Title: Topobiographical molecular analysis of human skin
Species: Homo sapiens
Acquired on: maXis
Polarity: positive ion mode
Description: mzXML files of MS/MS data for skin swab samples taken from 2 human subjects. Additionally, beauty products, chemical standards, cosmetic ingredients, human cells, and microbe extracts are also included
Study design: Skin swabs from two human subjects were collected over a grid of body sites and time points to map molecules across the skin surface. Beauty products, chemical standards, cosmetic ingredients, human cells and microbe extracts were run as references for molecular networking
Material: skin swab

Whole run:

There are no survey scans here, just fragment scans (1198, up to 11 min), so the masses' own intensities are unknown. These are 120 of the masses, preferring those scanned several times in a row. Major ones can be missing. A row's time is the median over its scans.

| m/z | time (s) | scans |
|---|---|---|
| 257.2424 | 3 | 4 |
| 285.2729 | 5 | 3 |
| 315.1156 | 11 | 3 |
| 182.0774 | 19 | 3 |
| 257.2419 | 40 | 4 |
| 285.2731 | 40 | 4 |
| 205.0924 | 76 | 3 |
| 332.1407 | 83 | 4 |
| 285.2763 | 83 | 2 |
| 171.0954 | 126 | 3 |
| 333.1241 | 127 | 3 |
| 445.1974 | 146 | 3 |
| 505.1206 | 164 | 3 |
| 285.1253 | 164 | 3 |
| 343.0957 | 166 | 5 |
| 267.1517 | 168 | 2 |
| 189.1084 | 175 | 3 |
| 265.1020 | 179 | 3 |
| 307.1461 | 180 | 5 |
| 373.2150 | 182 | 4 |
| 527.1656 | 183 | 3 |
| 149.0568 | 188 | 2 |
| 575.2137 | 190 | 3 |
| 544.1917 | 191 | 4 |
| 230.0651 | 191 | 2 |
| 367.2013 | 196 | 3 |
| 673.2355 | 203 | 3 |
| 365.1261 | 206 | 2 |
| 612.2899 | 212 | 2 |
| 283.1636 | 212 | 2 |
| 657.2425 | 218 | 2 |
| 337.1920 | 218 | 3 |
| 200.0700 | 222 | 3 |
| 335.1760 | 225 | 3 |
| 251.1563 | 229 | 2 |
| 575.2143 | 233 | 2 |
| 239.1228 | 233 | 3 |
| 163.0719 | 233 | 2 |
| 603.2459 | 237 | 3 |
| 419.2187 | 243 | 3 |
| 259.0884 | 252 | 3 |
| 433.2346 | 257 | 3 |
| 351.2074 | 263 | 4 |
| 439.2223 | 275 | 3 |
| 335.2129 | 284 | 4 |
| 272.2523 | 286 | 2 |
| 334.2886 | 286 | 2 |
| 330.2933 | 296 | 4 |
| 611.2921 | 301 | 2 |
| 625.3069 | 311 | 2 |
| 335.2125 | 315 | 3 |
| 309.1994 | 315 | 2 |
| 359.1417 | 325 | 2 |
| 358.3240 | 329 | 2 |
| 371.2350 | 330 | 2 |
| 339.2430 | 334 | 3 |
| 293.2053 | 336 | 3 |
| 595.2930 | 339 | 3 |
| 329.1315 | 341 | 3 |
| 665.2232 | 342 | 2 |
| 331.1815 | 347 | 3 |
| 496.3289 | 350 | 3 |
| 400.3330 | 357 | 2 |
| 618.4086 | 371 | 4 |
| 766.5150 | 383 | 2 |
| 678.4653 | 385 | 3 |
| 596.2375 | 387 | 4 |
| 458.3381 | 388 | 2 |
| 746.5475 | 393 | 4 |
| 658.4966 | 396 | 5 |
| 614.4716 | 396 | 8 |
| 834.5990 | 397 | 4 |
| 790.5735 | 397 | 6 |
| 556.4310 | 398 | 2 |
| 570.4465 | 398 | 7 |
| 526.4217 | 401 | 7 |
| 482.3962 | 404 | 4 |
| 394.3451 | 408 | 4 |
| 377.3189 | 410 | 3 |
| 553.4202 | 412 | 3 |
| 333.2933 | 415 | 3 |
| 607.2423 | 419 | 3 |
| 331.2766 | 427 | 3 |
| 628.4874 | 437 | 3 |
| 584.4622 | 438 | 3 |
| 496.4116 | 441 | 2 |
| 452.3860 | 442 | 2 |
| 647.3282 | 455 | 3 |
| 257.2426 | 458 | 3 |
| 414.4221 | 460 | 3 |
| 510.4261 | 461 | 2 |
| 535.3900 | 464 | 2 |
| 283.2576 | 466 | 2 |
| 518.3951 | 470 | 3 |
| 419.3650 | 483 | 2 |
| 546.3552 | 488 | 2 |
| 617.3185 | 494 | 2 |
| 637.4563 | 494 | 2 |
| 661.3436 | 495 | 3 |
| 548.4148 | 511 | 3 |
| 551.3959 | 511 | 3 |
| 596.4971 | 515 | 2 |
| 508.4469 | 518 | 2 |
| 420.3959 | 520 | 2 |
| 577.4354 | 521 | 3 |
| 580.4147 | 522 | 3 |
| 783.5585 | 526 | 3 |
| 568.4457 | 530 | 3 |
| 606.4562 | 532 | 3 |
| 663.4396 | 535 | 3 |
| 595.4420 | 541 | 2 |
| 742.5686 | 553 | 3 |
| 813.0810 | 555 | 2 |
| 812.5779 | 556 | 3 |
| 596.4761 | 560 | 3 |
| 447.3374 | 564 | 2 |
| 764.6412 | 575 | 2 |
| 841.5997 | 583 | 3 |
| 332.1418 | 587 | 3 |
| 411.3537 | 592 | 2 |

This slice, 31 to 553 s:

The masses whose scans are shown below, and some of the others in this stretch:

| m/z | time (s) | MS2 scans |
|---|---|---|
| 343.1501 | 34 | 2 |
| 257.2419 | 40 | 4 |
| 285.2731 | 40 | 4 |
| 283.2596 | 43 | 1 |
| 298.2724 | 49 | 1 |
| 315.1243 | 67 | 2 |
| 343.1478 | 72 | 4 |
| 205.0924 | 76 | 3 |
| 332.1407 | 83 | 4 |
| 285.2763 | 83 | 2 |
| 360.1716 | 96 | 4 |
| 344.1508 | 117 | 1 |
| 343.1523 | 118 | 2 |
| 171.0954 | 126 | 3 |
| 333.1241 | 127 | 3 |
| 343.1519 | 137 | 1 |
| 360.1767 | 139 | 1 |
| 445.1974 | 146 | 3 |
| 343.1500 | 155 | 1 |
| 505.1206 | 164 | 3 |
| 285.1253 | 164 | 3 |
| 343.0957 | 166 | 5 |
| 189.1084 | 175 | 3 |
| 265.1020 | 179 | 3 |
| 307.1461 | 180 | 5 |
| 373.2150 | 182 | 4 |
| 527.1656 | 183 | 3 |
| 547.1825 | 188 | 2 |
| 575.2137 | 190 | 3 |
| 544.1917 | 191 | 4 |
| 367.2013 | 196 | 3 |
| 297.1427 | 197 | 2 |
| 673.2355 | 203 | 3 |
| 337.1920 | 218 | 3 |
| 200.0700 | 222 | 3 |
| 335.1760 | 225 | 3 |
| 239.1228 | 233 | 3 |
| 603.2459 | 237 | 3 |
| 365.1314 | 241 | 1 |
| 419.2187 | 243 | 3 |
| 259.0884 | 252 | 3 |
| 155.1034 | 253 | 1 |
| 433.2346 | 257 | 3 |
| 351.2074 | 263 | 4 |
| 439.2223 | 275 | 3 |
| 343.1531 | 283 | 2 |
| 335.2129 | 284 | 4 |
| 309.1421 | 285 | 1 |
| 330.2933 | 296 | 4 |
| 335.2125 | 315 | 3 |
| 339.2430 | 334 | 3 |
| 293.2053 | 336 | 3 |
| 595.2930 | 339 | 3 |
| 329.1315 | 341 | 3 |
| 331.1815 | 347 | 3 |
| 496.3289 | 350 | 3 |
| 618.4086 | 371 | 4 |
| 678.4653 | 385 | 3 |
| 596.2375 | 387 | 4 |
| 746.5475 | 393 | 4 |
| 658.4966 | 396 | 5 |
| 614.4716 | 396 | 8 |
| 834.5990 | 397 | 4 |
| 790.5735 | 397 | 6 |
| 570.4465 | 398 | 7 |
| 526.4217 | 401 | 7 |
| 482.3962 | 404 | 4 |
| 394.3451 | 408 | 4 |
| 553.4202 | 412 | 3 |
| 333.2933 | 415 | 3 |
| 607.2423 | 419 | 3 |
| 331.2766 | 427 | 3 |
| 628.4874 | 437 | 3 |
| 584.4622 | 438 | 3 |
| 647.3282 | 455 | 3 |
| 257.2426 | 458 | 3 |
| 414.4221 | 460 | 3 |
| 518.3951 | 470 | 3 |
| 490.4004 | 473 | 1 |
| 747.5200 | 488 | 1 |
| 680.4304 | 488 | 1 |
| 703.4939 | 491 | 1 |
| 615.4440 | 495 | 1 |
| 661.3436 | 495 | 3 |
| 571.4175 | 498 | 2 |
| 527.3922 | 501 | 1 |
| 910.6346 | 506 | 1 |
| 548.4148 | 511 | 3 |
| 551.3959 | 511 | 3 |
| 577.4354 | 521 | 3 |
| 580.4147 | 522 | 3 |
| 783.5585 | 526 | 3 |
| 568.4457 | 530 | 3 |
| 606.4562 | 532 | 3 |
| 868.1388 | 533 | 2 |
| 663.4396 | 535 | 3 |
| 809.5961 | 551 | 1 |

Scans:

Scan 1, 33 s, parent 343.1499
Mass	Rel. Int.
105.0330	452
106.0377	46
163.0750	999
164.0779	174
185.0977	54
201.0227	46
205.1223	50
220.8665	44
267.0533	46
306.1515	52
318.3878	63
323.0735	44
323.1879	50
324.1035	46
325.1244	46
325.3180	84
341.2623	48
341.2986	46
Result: [M+H]+ of C20H22O5; a weak lead is Di(propylene glycol) dibenzoate, CC(COCC(C)OC(=O)c1ccccc1)OC(=O)c1ccccc1 or something close to it. A better scan would help confirm this.
Annotated peaks: m/z 105.0330 C7H5O+ | m/z 163.0750 C10H11O2+ | m/z 205.1223 C13H17O2+
Ranked candidates for C20H22O5 [M+H]+: 0.44 Di(propylene glycol) dibenzoate, CC(COCC(C)OC(=O)c1ccccc1)OC(=O)c1ccccc1 | 0.08 2-(2-benzoyloxypropoxy)propyl benzoate, CC(COC(=O)c1ccccc1)OCC(C)OC(=O)c1ccccc1 | 0.07 3-(3-benzoyloxypropoxy)propyl benzoate, O=C(OCCCOCCCOC(=O)c1ccccc1)c1ccccc1 | 0.06 2-(1-benzoyloxypropan-2-yloxy)propyl benzoate, CC(COC(=O)c1ccccc1)OC(C)COC(=O)c1ccccc1 | 0.35 other

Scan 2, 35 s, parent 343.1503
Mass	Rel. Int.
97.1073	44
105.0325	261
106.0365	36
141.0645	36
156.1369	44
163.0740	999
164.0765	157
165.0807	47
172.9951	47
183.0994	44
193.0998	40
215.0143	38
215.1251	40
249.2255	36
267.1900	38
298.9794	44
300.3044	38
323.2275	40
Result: [M+H]+ of C20H22O5; best candidate, uncertain: Di(propylene glycol) dibenzoate, CC(COCC(C)OC(=O)c1ccccc1)OC(=O)c1ccccc1. A better scan would help confirm this.
Annotated peaks: m/z 105.0325 C7H5O+ | m/z 163.0740 C10H11O2+ | m/z 183.0994 C10H15O3+
Ranked candidates for C20H22O5 [M+H]+: 0.51 Di(propylene glycol) dibenzoate, CC(COCC(C)OC(=O)c1ccccc1)OC(=O)c1ccccc1 | 0.16 2-(2-benzoyloxypropoxy)propyl benzoate, CC(COC(=O)c1ccccc1)OCC(C)OC(=O)c1ccccc1 | 0.05 3-(3-benzoyloxypropoxy)propyl benzoate, O=C(OCCCOCCCOC(=O)c1ccccc1)c1ccccc1 | 0.05 2-(1-benzoyloxypropan-2-yloxy)propyl benzoate, CC(COC(=O)c1ccccc1)OC(C)COC(=O)c1ccccc1 | 0.23 other

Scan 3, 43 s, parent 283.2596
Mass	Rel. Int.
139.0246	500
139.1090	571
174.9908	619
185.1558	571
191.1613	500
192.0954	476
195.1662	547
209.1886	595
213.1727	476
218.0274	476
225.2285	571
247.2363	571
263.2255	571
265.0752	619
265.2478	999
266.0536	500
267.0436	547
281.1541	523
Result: Ion formula probably C18H35O2+. A better scan would help confirm this. Some main peaks are unassigned, so the spectrum may be mixed.

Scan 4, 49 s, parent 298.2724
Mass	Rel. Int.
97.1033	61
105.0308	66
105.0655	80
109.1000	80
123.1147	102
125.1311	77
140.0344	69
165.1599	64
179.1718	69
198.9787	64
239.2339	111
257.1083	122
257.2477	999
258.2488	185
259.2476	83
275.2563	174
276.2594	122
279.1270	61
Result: Ion formula probably C18H36NO2+.
Annotated peaks: m/z 109.1000 C8H13+ | m/z 123.1147 C9H15+ | m/z 125.1311 C9H17+ | m/z 239.2339 C16H31O+ (C2H5NO lost) | m/z 257.2477 C16H33O2+ (C2H3N lost)

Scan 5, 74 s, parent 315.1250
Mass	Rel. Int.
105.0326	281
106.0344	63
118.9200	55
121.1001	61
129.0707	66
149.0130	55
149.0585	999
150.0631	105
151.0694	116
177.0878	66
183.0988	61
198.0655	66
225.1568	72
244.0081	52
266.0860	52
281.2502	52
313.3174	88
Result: [M+H]+ of C18H18O5, probably Diethylene glycol dibenzoate, O=C(OCCOCCOC(=O)c1ccccc1)c1ccccc1.
Annotated peaks: m/z 105.0326 C7H5O+ benzoyl | m/z 121.1001 C9H13+ | m/z 129.0707 C10H9+ | m/z 149.0585 C9H9O2+ | m/z 183.0988 C10H15O3+
Ranked candidates for C18H18O5 [M+H]+: 0.85 Diethylene glycol dibenzoate, O=C(OCCOCCOC(=O)c1ccccc1)c1ccccc1 | 0.15 other

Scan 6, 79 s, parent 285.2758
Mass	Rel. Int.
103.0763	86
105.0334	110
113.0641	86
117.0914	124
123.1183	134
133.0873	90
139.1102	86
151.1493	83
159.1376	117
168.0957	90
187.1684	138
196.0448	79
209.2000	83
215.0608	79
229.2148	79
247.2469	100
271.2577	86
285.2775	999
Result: Ion formula probably C18H37O2+. A better scan would help confirm this.

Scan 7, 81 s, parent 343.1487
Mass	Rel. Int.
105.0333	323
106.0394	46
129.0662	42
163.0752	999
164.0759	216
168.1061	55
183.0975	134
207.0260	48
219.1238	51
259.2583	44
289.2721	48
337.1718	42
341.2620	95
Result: [M+H]+ of C20H22O5; probably Di(propylene glycol) dibenzoate, CC(COCC(C)OC(=O)c1ccccc1)OC(=O)c1ccccc1 or a near isomer.
Annotated peaks: m/z 105.0333 C7H5O+ | m/z 163.0752 C10H11O2+ | m/z 207.0260 C10H7O5+
Ranked candidates for C20H22O5 [M+H]+: 0.30 Di(propylene glycol) dibenzoate, CC(COCC(C)OC(=O)c1ccccc1)OC(=O)c1ccccc1 | 0.11 2-(2-benzoyloxypropoxy)propyl benzoate, CC(COC(=O)c1ccccc1)OCC(C)OC(=O)c1ccccc1 | 0.10 3-(3-benzoyloxypropoxy)propyl benzoate, O=C(OCCCOCCCOC(=O)c1ccccc1)c1ccccc1 | 0.09 2-(1-benzoyloxypropan-2-yloxy)propyl benzoate, CC(COC(=O)c1ccccc1)OC(C)COC(=O)c1ccccc1 | 0.40 other

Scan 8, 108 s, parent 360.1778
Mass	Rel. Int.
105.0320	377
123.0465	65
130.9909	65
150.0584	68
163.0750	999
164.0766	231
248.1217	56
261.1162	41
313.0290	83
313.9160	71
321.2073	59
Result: [M+NH4]+ of C20H22O5; probably Di(propylene glycol) dibenzoate, CC(COCC(C)OC(=O)c1ccccc1)OC(=O)c1ccccc1 or a near isomer. Class: Benzene and substituted derivatives.
Annotated peaks: m/z 105.0320 C7H5O+ | m/z 163.0750 C10H11O2+
Ranked candidates for C20H22O5 [M+NH4]+: 0.30 Di(propylene glycol) dibenzoate, CC(COCC(C)OC(=O)c1ccccc1)OC(=O)c1ccccc1 | 0.14 2-(2-benzoyloxypropoxy)propyl benzoate, CC(COC(=O)c1ccccc1)OCC(C)OC(=O)c1ccccc1 | 0.06 2-(1-benzoyloxypropan-2-yloxy)propyl benzoate, CC(COC(=O)c1ccccc1)OC(C)COC(=O)c1ccccc1 | 0.04 3-(3-benzoyloxypropoxy)propyl benzoate, O=C(OCCCOCCCOC(=O)c1ccccc1)c1ccccc1 | 0.46 other

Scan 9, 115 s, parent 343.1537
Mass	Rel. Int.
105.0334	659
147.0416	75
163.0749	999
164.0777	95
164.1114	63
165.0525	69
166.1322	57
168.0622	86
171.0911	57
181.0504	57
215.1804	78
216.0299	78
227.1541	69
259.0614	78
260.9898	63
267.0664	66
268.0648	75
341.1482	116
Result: [M+H]+ of C20H22O5; a weak lead is Di(propylene glycol) dibenzoate, CC(COCC(C)OC(=O)c1ccccc1)OC(=O)c1ccccc1 or something close to it. A better scan would help confirm this.
Annotated peaks: m/z 105.0334 C7H5O+ | m/z 147.0416 C9H7O2+ | m/z 163.0749 C10H11O2+ | m/z 165.0525 C9H9O3+ | m/z 181.0504 C9H9O4+ | m/z 259.0614 C14H11O5+ (C6H12 lost)
Ranked candidates for C20H22O5 [M+H]+: 0.35 Di(propylene glycol) dibenzoate, CC(COCC(C)OC(=O)c1ccccc1)OC(=O)c1ccccc1 | 0.06 3-(3-benzoyloxypropoxy)propyl benzoate, O=C(OCCCOCCCOC(=O)c1ccccc1)c1ccccc1 | 0.06 2-(2-benzoyloxypropoxy)propyl benzoate, CC(COC(=O)c1ccccc1)OCC(C)OC(=O)c1ccccc1 | 0.03 3-(2-benzoyloxypropoxy)propyl benzoate, CC(COCCCOC(=O)c1ccccc1)OC(=O)c1ccccc1 | 0.50 other

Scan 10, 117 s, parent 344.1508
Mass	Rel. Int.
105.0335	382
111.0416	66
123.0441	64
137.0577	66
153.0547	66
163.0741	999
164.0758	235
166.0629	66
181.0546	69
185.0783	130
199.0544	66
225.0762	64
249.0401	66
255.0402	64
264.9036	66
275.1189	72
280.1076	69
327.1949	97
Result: Ion formula probably C19H22NO5+.
Annotated peaks: m/z 105.0335 C7H5O+ | m/z 111.0416 C6H7O2+ | m/z 123.0441 C7H7O2+ | m/z 137.0577 C8H9O2+ | m/z 153.0547 C8H9O3+ | m/z 163.0741 C10H11O2+ | m/z 166.0629 C12H8N+ | m/z 185.0783 C9H13O4+ | m/z 225.0762 C11H13O5+

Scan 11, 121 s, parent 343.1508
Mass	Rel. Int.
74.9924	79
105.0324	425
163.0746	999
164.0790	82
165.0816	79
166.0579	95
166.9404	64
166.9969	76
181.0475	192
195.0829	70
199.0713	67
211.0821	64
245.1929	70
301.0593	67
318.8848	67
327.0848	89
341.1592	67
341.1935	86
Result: [M+H]+ of C20H22O5; best candidate, uncertain: Di(propylene glycol) dibenzoate, CC(COCC(C)OC(=O)c1ccccc1)OC(=O)c1ccccc1.
Annotated peaks: m/z 105.0324 C7H5O+ | m/z 163.0746 C10H11O2+ | m/z 181.0475 C9H9O4+
Ranked candidates for C20H22O5 [M+H]+: 0.52 Di(propylene glycol) dibenzoate, CC(COCC(C)OC(=O)c1ccccc1)OC(=O)c1ccccc1 | 0.08 2-(2-benzoyloxypropoxy)propyl benzoate, CC(COC(=O)c1ccccc1)OCC(C)OC(=O)c1ccccc1 | 0.06 3-(3-benzoyloxypropoxy)propyl benzoate, O=C(OCCCOCCCOC(=O)c1ccccc1)c1ccccc1 | 0.34 other

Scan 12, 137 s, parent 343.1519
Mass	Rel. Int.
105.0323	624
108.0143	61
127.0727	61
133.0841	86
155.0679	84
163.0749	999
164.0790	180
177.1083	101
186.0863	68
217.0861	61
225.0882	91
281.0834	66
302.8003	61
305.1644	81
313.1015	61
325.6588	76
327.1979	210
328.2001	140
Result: [M+H]+ of C20H22O5; a weak lead is Di(propylene glycol) dibenzoate, CC(COCC(C)OC(=O)c1ccccc1)OC(=O)c1ccccc1 or something close to it.
Annotated peaks: m/z 105.0323 C7H5O+ | m/z 155.0679 C8H11O3+ | m/z 163.0749 C10H11O2+ | m/z 217.0861 C13H13O3+ | m/z 225.0882 C15H13O2+
Ranked candidates for C20H22O5 [M+H]+: 0.42 Di(propylene glycol) dibenzoate, CC(COCC(C)OC(=O)c1ccccc1)OC(=O)c1ccccc1 | 0.23 2-(2-benzoyloxypropoxy)propyl benzoate, CC(COC(=O)c1ccccc1)OCC(C)OC(=O)c1ccccc1 | 0.11 3-(3-benzoyloxypropoxy)propyl benzoate, O=C(OCCCOCCCOC(=O)c1ccccc1)c1ccccc1 | 0.24 other

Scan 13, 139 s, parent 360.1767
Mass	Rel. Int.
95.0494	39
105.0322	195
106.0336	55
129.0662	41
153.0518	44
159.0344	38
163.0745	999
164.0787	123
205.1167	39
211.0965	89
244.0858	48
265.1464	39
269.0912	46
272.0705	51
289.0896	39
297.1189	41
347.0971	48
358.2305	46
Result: Ion formula probably C20H26NO5+. A better scan would help confirm this.
Annotated peaks: m/z 105.0322 C7H5O+ | m/z 163.0745 C10H11O2+ | m/z 211.0965 C11H15O4+

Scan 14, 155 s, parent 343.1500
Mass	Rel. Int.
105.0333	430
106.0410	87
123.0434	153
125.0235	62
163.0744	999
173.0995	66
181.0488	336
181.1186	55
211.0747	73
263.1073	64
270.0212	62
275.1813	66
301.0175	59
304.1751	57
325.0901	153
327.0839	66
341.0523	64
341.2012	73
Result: [M+H]+ of C20H22O5; a weak lead is Di(propylene glycol) dibenzoate, CC(COCC(C)OC(=O)c1ccccc1)OC(=O)c1ccccc1 or something close to it. A better scan would help confirm this.
Annotated peaks: m/z 105.0333 C7H5O+ | m/z 123.0434 C7H7O2+ | m/z 125.0235 C6H5O3+ | m/z 163.0744 C10H11O2+ | m/z 181.0488 C9H9O4+ | m/z 211.0747 C14H11O2+ | m/z 263.1073 C18H15O2+
Ranked candidates for C20H22O5 [M+H]+: 0.44 Di(propylene glycol) dibenzoate, CC(COCC(C)OC(=O)c1ccccc1)OC(=O)c1ccccc1 | 0.05 2-(2-benzoyloxypropoxy)propyl benzoate, CC(COC(=O)c1ccccc1)OCC(C)OC(=O)c1ccccc1 | 0.05 3-(3-benzoyloxypropoxy)propyl benzoate, O=C(OCCCOCCCOC(=O)c1ccccc1)c1ccccc1 | 0.46 other

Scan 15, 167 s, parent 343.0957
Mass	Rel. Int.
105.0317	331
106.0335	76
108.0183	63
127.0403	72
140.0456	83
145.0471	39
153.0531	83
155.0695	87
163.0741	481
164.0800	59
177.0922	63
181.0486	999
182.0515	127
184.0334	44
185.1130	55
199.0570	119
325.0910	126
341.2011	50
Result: Ion formula probably C22H15O4+. Possibly formed in the source.

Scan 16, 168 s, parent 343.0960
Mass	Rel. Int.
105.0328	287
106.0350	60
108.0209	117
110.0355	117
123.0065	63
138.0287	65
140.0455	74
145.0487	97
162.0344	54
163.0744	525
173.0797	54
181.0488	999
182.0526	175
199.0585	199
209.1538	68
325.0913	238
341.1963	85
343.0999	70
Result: Ion formula probably C22H15O4+. Possibly formed in the source.

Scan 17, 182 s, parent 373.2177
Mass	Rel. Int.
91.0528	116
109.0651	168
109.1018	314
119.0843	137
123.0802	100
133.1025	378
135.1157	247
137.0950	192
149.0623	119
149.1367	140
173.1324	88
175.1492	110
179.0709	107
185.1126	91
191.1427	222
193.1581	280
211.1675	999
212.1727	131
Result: Ion formula probably C19H33O7+. A better scan would help confirm this.
Annotated peaks: m/z 91.0528 C7H7+ | m/z 109.0651 C7H9O+ | m/z 109.1018 C8H13+ | m/z 119.0843 C9H11+ | m/z 123.0802 C8H11O+ | m/z 135.1157 C10H15+ | m/z 137.0950 C9H13O+ | m/z 173.1324 C13H17+ | m/z 179.0709 C10H11O3+ | m/z 191.1427 C13H19O+ | m/z 193.1581 C13H21O+ | m/z 211.1675 C13H23O2+

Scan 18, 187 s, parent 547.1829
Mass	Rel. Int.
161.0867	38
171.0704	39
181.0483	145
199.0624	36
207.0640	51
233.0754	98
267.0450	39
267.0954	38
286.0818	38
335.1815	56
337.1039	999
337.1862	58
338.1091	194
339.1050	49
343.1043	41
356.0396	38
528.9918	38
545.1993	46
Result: Ion formula probably C25H32NaO12+. This spectrum alone may not be enough to confirm it.
Annotated peaks: m/z 233.0754 C11H14NaO4+ | m/z 337.1039 C18H18NaO5+ | m/z 343.1043 C15H19O9+
Ranked candidates for C25H32O12 [M+Na]+: 0.13 COc1cc(C(=O)OCC2OC(Oc3c(OC)cc(CCCO)cc3OC)C(O)C(O)C2O)ccc1O (in silico) | 0.87 other

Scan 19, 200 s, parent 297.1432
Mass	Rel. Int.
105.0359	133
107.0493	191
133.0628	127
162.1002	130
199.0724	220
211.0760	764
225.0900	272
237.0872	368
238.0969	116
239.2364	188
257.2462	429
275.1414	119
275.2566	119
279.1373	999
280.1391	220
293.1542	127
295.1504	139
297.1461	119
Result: Ion formula probably C15H17N6O+.

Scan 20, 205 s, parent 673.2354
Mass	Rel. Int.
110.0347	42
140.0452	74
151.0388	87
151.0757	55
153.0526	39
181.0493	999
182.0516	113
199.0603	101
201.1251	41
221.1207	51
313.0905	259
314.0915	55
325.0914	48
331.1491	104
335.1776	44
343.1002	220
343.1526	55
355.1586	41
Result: Ion formula probably C30H41O17+.
Annotated peaks: m/z 151.0388 C8H7O3+ | m/z 151.0757 C9H11O2+ | m/z 181.0493 C9H9O4+ | m/z 199.0603 C9H11O5+ | m/z 201.1251 C14H17O+ | m/z 313.0905 C14H17O8+ | m/z 325.0914 C15H17O8+ | m/z 335.1776 C26H23+ | m/z 343.1002 C15H19O9+ | m/z 343.1526 C20H23O5+ | m/z 355.1586 C14H27O10+

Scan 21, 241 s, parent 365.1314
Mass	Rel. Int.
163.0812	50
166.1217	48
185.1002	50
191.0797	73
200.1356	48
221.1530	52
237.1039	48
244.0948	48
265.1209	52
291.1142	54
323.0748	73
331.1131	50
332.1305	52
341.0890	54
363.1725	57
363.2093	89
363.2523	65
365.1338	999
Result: Ion formula probably C20H22NaO5+. Another ion of the same compound would help confirm this.

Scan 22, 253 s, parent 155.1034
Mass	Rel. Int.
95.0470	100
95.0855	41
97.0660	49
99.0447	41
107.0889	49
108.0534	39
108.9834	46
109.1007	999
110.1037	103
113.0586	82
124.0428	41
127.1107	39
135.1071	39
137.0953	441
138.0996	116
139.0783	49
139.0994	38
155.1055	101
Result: Ion formula probably C7H16NaO2+. A better scan would help confirm this.

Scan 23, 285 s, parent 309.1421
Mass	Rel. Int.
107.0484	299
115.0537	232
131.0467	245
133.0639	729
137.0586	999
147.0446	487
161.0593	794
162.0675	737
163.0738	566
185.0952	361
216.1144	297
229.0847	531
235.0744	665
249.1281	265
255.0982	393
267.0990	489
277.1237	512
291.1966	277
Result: Probably not a sample metabolite as such: calcium adduct ion, CaC12H29O4S+.

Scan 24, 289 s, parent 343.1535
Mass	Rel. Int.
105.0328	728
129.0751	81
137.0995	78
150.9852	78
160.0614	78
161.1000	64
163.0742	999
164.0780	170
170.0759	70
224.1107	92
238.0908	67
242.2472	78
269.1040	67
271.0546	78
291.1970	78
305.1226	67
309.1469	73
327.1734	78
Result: [M+H]+ of C20H22O5; a weak lead is Di(propylene glycol) dibenzoate, CC(COCC(C)OC(=O)c1ccccc1)OC(=O)c1ccccc1 or something close to it.
Annotated peaks: m/z 105.0328 C7H5O+ | m/z 163.0742 C10H11O2+
Ranked candidates for C20H22O5 [M+H]+: 0.42 Di(propylene glycol) dibenzoate, CC(COCC(C)OC(=O)c1ccccc1)OC(=O)c1ccccc1 | 0.23 2-(2-benzoyloxypropoxy)propyl benzoate, CC(COC(=O)c1ccccc1)OCC(C)OC(=O)c1ccccc1 | 0.11 3-(3-benzoyloxypropoxy)propyl benzoate, O=C(OCCCOCCCOC(=O)c1ccccc1)c1ccccc1 | 0.03 3-(2-benzoyloxypropoxy)propyl benzoate, CC(COCCCOC(=O)c1ccccc1)OC(=O)c1ccccc1 | 0.21 other

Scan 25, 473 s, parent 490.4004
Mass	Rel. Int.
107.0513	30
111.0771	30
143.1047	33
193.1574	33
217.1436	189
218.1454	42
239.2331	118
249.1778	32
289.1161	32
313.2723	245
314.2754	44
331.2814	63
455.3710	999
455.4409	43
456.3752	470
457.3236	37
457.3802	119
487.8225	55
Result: Ion formula probably C29H52N3O3+.

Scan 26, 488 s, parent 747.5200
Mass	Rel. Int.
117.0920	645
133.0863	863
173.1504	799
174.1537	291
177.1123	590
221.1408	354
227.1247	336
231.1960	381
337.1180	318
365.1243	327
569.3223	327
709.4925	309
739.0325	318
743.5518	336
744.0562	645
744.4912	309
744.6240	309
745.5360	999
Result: Composition C38H76NaO12+; not identified further. Another ion of the same compound would help confirm this.

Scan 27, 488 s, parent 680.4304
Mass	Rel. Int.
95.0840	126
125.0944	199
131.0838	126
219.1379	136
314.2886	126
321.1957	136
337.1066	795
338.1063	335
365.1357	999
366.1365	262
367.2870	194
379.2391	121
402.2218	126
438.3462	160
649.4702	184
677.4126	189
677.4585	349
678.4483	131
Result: Ion formula probably C37H62NO10+. A better scan would help confirm this.
Annotated peaks: m/z 95.0840 C7H11+ | m/z 125.0944 C8H13O+ | m/z 131.0838 C10H11+ | m/z 219.1379 C14H19O2+ | m/z 337.1066 C20H17O5+ | m/z 338.1063 C12H20NO10+ | m/z 365.1357 C22H21O5+

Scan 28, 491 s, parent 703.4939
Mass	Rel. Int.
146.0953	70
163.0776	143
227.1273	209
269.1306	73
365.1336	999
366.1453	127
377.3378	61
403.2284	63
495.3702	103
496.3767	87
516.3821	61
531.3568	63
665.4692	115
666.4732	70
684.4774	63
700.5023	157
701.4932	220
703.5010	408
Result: Ion formula probably C36H72NaO11+. Another ion of the same compound would help confirm this.

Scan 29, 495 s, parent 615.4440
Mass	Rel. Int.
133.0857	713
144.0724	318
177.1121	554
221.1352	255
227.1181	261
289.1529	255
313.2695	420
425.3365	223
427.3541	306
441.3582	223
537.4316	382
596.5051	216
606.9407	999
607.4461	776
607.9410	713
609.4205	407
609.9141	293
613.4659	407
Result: Ion formula probably C32H64NaO9+. Another ion of the same compound would help confirm this.

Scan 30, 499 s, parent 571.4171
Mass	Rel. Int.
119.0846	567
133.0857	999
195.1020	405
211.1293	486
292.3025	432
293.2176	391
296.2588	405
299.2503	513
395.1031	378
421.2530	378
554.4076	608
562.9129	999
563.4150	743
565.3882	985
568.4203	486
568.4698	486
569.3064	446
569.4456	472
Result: Ion formula probably C30H60NaO8+. Another ion of the same compound would help confirm this.

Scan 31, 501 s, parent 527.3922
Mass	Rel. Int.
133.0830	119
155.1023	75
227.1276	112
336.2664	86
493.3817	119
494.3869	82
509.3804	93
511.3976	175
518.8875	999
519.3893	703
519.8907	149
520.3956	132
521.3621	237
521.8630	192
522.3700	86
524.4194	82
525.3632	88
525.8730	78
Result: Ion formula probably C28H56NaO7+. Another ion of the same compound would help confirm this. Some main peaks are unassigned, so the spectrum may be mixed.

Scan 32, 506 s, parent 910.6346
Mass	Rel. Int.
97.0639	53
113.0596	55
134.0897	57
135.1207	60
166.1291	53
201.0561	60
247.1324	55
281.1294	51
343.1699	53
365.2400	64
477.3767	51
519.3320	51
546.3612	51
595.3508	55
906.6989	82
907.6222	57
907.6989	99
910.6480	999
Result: Ion C54H88NO10+, likely [2M+NH4]+ of C27H42O5; structure open. Another ion of the same compound would help confirm this.
Annotated peaks: m/z 97.0639 C6H9O+ | m/z 113.0596 C6H9O2+ | m/z 247.1324 C15H19O3+ | m/z 281.1294 C22H17+ | m/z 477.3767 C26H53O7+ | m/z 519.3320 C30H47O7+ | m/z 595.3508 C32H51O10+

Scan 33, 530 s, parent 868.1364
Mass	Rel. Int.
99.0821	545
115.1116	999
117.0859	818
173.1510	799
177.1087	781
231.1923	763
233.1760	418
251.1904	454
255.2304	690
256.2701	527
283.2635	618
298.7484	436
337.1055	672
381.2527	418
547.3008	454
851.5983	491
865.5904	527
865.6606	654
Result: [M+H]+ of C25H40N7O19P3S; best candidate, uncertain: Succinyl-CoA, CC(C)(COP(=O)(O)OP(=O)(O)OCC1OC(n2cnc3c(N)ncnc32)C(O)C1OP(=O)(O)O)C(O)C(=O)NCCC(=O)NCCSC(=O)CCC(=O)O.
Annotated peaks: m/z 115.1116 C7H15O+ | m/z 283.2635 C18H35O2+
Ranked candidates for C25H40N7O19P3S [M+H]+: 0.58 Succinyl-CoA, CC(C)(COP(=O)(O)OP(=O)(O)OCC1OC(n2cnc3c(N)ncnc32)C(O)C1OP(=O)(O)O)C(O)C(=O)NCCC(=O)NCCSC(=O)CCC(=O)O | 0.06 Methylmalonyl-CoA, CC(C(=O)O)C(=O)SCCNC(=O)CCNC(=O)C(O)C(C)(C)COP(=O)(O)OP(=O)(O)OCC1OC(n2cnc3c(N)ncnc32)C(O)C1OP(=O)(O)O | 0.36 other

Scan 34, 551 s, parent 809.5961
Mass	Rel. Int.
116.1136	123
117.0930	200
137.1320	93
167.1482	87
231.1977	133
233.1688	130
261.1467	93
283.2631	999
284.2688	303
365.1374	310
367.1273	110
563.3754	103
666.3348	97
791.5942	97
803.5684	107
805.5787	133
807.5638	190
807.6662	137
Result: Ion formula probably C42H86N2O10P+. A better scan would help confirm this.

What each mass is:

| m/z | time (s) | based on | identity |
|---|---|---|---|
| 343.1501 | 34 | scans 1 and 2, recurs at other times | tentatively Di(propylene glycol) dibenzoate or an isomer, C20H22O5 [M+H]+, usually a lab contaminant (perhaps background, or a peak's tail) |
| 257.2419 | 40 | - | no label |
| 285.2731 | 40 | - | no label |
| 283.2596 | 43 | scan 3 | tentatively C18H35O2+ (the spectrum may be mixed) |
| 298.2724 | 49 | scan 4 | tentatively C18H36NO2+ |
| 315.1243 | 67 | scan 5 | likely Diethylene glycol dibenzoate, C18H18O5 [M+H]+, usually a lab contaminant |
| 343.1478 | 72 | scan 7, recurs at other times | likely Di(propylene glycol) dibenzoate or an isomer, C20H22O5 [M+H]+, usually a lab contaminant (perhaps background, or a peak's tail) |
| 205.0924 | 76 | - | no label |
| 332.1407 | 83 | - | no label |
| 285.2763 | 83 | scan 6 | tentatively C18H37O2+ |
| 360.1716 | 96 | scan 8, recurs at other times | likely Di(propylene glycol) dibenzoate or an isomer, C20H22O5 [M+NH4]+, usually a lab contaminant (perhaps background, or a peak's tail) |
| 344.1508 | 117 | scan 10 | tentatively C19H22NO5+ |
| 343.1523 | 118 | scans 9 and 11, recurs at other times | tentatively Di(propylene glycol) dibenzoate or an isomer, C20H22O5 [M+H]+, usually a lab contaminant (perhaps background, or a peak's tail) |
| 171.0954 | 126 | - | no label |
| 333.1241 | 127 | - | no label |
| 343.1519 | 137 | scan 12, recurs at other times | tentatively Di(propylene glycol) dibenzoate or an isomer, C20H22O5 [M+H]+, usually a lab contaminant (perhaps background, or a peak's tail) |
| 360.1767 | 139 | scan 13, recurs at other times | tentatively C20H26NO5+ (perhaps background, or a peak's tail) |
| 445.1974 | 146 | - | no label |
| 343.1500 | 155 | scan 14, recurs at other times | tentatively Di(propylene glycol) dibenzoate or an isomer, C20H22O5 [M+H]+, usually a lab contaminant (perhaps background, or a peak's tail) |
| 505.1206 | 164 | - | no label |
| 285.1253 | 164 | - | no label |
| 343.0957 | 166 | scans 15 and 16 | tentatively C22H15O4+ |
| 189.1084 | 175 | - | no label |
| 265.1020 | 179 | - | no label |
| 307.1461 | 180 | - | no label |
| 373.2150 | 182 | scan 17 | tentatively C19H33O7+ |
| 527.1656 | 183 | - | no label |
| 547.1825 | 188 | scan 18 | tentatively C25H32NaO12+ |
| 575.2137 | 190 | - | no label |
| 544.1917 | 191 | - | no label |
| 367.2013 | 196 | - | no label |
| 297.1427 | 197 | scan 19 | tentatively C15H17N6O+ |
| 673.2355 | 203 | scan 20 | tentatively C30H41O17+ |
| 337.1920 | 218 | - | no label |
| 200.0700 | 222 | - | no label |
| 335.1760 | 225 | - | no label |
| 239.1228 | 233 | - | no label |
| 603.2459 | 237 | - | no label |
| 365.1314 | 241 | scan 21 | tentatively C20H22NaO5+ |
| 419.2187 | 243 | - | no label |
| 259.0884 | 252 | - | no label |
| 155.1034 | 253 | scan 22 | tentatively C7H16NaO2+ |
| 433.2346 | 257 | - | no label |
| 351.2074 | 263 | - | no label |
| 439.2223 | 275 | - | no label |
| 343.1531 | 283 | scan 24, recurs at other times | tentatively Di(propylene glycol) dibenzoate or an isomer, C20H22O5 [M+H]+, usually a lab contaminant (perhaps background, or a peak's tail) |
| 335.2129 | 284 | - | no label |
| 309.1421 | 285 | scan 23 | probably a calcium adduct ion |
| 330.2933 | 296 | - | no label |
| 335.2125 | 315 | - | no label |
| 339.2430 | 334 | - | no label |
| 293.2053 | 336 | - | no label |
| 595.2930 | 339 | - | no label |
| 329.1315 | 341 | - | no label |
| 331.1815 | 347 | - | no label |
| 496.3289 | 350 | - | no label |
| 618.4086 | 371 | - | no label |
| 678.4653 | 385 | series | probably an ethoxylated polymer, one of a series 44.026 Da apart in neutral mass |
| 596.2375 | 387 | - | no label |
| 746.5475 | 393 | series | probably an ethoxylated polymer, one of a series 44.026 Da apart in neutral mass |
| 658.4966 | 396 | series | probably an ethoxylated polymer, one of a series 44.026 Da apart in neutral mass |
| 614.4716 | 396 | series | probably an ethoxylated polymer, one of a series 44.026 Da apart in neutral mass |
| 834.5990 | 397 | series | probably an ethoxylated polymer, one of a series 44.026 Da apart in neutral mass |
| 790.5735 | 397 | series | probably an ethoxylated polymer, one of a series 44.026 Da apart in neutral mass |
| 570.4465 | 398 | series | probably an ethoxylated polymer, one of a series 44.026 Da apart in neutral mass |
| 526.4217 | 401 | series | probably an ethoxylated polymer, one of a series 44.026 Da apart in neutral mass |
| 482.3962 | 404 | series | probably an ethoxylated polymer, one of a series 44.026 Da apart in neutral mass |
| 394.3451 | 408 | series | probably an ethoxylated polymer, one of a series 44.026 Da apart in neutral mass |
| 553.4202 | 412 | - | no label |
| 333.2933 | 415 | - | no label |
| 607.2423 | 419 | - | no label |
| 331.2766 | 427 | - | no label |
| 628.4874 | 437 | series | probably an ethoxylated polymer, one of a series 44.026 Da apart in neutral mass |
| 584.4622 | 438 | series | probably an ethoxylated polymer, one of a series 44.026 Da apart in neutral mass |
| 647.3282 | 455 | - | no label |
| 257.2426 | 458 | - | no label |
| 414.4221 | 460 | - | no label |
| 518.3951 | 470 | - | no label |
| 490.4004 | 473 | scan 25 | tentatively C29H52N3O3+ |
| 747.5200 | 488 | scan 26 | probably C38H76NaO12+, in a PEG-type series, so probably a contaminant |
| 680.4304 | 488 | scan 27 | tentatively C37H62NO10+ |
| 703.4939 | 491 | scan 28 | tentatively C36H72NaO11+, in a PEG-type series, so probably a contaminant |
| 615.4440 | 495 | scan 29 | tentatively C32H64NaO9+, in a PEG-type series, so probably a contaminant |
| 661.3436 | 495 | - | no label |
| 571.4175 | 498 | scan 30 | tentatively C30H60NaO8+, in a PEG-type series, so probably a contaminant |
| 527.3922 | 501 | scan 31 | tentatively C28H56NaO7+ (the spectrum may be mixed), in a PEG-type series, so probably a contaminant |
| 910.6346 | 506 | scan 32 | probably C27H42O5 [2M+NH4]+ |
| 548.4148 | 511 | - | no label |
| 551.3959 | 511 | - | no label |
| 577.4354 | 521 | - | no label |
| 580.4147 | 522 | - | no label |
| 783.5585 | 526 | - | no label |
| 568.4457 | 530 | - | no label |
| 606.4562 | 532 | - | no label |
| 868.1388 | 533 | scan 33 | tentatively Succinyl-CoA, C25H40N7O19P3S [M+H]+ |
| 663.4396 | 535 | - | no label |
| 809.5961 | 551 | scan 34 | tentatively C42H86N2O10P+ |